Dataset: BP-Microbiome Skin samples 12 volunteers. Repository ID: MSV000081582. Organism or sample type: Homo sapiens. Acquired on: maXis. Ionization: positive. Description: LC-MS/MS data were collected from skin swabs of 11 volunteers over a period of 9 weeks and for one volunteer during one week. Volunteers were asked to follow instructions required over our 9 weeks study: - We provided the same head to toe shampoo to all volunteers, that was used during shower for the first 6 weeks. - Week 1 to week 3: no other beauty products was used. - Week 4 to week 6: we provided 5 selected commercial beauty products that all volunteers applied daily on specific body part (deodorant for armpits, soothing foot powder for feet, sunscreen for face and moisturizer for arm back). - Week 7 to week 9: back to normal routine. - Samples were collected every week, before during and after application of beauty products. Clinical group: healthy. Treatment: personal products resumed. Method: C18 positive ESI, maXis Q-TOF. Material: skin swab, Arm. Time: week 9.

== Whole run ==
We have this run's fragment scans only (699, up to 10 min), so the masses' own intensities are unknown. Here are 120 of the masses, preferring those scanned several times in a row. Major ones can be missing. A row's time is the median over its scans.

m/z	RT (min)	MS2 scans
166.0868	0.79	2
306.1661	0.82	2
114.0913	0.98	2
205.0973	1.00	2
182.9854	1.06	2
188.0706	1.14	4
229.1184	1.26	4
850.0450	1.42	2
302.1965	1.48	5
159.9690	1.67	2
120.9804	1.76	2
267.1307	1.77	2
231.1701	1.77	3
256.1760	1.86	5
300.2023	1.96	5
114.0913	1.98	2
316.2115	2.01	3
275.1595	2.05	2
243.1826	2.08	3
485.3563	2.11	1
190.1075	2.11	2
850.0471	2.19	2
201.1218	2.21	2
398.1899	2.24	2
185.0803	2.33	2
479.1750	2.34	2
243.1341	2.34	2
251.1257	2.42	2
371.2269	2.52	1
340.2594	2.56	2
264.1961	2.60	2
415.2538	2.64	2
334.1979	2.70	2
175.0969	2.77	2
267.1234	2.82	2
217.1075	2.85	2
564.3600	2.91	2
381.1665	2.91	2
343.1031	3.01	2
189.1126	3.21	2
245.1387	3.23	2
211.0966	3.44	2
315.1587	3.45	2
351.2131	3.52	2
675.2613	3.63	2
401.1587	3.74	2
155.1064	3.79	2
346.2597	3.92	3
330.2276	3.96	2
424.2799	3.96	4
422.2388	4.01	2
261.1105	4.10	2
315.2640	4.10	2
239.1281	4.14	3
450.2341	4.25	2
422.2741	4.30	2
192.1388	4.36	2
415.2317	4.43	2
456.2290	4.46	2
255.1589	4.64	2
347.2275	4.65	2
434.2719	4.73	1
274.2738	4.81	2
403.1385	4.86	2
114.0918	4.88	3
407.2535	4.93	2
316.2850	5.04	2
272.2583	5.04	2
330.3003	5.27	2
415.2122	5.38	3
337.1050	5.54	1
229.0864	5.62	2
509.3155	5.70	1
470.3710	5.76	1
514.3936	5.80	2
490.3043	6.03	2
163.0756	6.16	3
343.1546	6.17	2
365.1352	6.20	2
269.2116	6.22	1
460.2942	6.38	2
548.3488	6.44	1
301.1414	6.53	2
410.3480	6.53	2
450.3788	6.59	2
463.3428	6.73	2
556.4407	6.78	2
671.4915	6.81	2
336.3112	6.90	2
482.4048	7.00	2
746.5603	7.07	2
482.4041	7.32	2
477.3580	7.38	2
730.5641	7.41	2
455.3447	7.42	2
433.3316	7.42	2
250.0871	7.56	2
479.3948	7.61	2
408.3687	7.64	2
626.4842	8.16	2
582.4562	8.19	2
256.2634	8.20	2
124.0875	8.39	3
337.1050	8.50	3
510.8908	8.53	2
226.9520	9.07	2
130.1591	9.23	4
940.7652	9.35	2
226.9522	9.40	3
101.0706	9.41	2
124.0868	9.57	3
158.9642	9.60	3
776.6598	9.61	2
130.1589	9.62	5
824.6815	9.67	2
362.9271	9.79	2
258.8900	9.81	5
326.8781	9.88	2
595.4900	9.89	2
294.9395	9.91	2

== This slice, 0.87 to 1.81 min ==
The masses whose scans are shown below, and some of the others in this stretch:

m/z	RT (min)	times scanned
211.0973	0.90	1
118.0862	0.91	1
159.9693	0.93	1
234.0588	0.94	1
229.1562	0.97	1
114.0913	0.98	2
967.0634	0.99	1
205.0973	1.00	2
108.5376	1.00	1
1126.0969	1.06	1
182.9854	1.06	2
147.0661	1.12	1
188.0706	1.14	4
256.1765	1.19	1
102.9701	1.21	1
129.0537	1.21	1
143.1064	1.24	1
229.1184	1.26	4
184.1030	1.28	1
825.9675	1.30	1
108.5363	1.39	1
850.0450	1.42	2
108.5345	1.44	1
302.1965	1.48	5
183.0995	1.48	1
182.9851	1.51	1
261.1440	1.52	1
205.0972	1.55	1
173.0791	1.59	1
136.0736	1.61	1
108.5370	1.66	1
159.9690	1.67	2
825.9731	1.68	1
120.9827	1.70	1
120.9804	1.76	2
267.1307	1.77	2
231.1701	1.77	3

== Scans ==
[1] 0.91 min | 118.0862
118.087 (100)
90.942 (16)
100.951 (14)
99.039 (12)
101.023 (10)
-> Best ion formula, uncertain: C5H12NO2+.

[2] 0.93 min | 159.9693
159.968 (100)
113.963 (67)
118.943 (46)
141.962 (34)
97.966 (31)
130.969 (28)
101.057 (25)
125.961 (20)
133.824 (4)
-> Best ion formula, uncertain: C4H2NO4S+. This scan alone may not settle the call.

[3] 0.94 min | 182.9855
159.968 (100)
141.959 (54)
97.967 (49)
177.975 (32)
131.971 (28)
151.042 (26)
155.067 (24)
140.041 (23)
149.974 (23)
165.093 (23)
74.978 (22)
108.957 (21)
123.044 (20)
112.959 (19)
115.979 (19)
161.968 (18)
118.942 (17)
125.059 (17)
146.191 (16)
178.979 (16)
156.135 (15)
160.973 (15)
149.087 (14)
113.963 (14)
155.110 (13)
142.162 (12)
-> Reads as inorganic or metal-containing ion. This scan alone may not settle the call.

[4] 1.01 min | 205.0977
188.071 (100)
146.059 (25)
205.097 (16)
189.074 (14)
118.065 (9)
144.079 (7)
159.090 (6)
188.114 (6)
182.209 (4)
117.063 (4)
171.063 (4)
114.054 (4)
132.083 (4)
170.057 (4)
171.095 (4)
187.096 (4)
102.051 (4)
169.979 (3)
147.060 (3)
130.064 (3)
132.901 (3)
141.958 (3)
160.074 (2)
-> [M+H]+ of C11H12N2O2, probably Tryptophan, NC(Cc1c[nH]c2ccccc12)C(=O)O. Likely class: Indoles and derivatives. This scan alone may not settle the call.
Peak assignments: 205.097: precursor; 188.071: C11H10NO2+; 159.090: C10H11N2+ tryptophan immonium; 146.059: C9H8NO+; 144.079: C10H10N+; 118.065: C8H8N+
Candidates for C11H12N2O2 [M+H]+, with the chance of each: 0.87 Tryptophan, NC(Cc1c[nH]c2ccccc12)C(=O)O; 0.13 not listed

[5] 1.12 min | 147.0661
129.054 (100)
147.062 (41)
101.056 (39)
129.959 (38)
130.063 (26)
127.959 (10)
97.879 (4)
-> Likely formula C6H10O4 ([M+H]+, ion C6H11O4+).
Peak assignments: 129.054: C6H9O3+
Candidates for C6H10O4 [M+H]+, with the chance of each: 0.18 2-Methylglutaric acid, CC(CCC(=O)O)C(=O)O; 0.13 adipic acid, O=C(O)CCCCC(=O)O; 0.10 2,3-dimethylsuccinic acid, CC(C(=O)O)C(C)C(=O)O; 0.08 Monomethyl glutaric acid, COC(=O)CCCC(=O)O; 0.07 3-Methylglutaric acid, CC(CC(=O)O)CC(=O)O; 0.44 not listed

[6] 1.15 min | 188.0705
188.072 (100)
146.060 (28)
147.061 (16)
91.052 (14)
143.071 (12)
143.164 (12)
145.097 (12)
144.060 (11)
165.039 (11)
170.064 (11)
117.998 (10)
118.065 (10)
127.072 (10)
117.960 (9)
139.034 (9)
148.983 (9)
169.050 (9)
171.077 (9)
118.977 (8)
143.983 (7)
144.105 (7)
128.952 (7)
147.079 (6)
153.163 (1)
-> Composition C11H10NO2+; not identified further.

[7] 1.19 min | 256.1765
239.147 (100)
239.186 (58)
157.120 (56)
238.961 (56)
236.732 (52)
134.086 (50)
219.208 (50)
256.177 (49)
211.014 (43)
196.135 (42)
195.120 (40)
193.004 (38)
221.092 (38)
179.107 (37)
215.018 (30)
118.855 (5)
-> Composition C10H26NO6+; not identified further. This scan alone may not settle the call. Some main peaks are unassigned, so the spectrum may be mixed.

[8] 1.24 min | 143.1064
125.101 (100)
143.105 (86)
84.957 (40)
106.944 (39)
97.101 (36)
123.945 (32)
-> Likely formula C8H14O2 ([M+H]+, ion C8H15O2+).

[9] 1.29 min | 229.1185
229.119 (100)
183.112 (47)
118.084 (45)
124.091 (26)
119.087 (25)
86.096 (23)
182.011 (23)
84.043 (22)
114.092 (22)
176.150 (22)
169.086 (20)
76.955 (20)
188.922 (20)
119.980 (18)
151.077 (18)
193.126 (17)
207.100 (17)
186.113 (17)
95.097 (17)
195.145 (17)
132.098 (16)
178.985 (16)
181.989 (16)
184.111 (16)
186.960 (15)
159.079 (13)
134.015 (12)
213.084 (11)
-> Composition C10H17N2O4+; not identified further. This scan alone may not settle the call.

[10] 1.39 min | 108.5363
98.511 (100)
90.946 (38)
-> Reads as inorganic or metal-containing ion. This scan alone may not settle the call.

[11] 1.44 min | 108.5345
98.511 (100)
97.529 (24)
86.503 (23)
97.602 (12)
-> Reads as inorganic or metal-containing ion. This scan alone may not settle the call.

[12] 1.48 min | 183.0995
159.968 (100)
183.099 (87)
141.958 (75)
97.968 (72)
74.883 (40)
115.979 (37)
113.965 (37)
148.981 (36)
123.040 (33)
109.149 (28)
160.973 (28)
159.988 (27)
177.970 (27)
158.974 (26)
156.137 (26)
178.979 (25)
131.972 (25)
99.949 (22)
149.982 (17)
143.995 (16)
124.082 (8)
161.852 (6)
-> Reads as inorganic or metal-containing ion. This scan alone may not settle the call.

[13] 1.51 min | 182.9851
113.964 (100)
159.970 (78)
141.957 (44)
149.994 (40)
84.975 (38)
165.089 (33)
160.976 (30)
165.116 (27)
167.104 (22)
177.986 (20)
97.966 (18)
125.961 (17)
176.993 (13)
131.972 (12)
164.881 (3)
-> Reads as inorganic or metal-containing ion. This scan alone may not settle the call.

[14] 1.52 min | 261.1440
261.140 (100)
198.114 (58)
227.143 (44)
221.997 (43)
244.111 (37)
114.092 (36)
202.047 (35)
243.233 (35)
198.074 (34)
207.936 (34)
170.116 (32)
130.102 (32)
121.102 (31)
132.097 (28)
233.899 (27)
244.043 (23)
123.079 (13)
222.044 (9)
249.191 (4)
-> Low-mass fragments fit 121.102 C9H13+, 114.092 C6H12NO+.

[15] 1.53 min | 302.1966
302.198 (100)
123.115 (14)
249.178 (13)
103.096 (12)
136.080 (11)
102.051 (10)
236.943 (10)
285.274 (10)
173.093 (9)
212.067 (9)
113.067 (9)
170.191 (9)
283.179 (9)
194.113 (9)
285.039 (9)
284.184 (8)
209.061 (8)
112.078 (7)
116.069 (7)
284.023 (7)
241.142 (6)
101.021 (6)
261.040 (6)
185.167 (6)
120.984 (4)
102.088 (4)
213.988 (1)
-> Mass differences fit H2O to 284.184. Low-mass fragments fit 170.191 C11H24N+, 116.069 C5H10NO2+.

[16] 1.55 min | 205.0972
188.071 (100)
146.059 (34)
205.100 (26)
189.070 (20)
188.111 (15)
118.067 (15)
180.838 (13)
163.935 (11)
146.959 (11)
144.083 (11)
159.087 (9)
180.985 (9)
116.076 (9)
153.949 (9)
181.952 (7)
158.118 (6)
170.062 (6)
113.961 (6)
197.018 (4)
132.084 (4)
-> [M+H]+ of C11H12N2O2, probably Tryptophan, NC(Cc1c[nH]c2ccccc12)C(=O)O. Likely class: Indoles and derivatives. This scan alone may not settle the call.
Peak assignments: 188.071: C11H10NO2+; 146.059: C9H8NO+
Candidates for C11H12N2O2 [M+H]+, with the chance of each: 0.72 Tryptophan, NC(Cc1c[nH]c2ccccc12)C(=O)O; 0.28 not listed

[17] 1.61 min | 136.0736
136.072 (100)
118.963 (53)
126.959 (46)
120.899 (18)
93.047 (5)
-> Composition C6H11NNaO+; not identified further. Another ion of the same compound would help confirm this.

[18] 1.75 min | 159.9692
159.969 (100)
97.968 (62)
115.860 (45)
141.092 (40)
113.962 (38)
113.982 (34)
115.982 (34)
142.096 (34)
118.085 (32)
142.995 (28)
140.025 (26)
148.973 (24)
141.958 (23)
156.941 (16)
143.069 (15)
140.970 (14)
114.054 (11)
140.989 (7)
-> Best ion formula, uncertain: C4H2NO4S+. This scan alone may not settle the call.

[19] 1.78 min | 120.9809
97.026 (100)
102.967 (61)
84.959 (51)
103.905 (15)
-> Reads as inorganic or metal-containing ion.

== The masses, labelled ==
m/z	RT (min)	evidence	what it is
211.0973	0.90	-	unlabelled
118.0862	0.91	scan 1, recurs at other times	tentatively C5H12NO2+ (perhaps background, or a peak's tail)
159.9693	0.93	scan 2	tentatively C4H2NO4S+
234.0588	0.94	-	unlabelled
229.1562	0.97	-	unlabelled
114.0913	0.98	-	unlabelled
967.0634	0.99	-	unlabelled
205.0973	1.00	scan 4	likely Tryptophan, C11H12N2O2 [M+H]+
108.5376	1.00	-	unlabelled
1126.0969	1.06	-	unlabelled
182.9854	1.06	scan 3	probably an inorganic or metal-containing ion
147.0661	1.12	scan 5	probably C6H10O4 [M+H]+
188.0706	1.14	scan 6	probably C11H10NO2+
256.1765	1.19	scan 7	probably C10H26NO6+ (the spectrum may be mixed)
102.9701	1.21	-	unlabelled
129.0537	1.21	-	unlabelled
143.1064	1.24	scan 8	probably C8H14O2 [M+H]+
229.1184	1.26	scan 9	probably C10H17N2O4+
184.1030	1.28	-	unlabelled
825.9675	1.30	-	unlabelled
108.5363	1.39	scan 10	probably an inorganic or metal-containing ion
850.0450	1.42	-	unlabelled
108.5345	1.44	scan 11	probably an inorganic or metal-containing ion
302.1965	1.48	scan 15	unlabelled
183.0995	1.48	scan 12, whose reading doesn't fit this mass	unlabelled
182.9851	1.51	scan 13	probably an inorganic or metal-containing ion
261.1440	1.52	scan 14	unlabelled
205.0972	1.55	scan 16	likely Tryptophan, C11H12N2O2 [M+H]+
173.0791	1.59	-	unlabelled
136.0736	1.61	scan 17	probably C6H11NNaO+
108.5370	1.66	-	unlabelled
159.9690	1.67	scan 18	tentatively C4H2NO4S+
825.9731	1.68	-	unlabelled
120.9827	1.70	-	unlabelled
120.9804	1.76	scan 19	probably an inorganic or metal-containing ion
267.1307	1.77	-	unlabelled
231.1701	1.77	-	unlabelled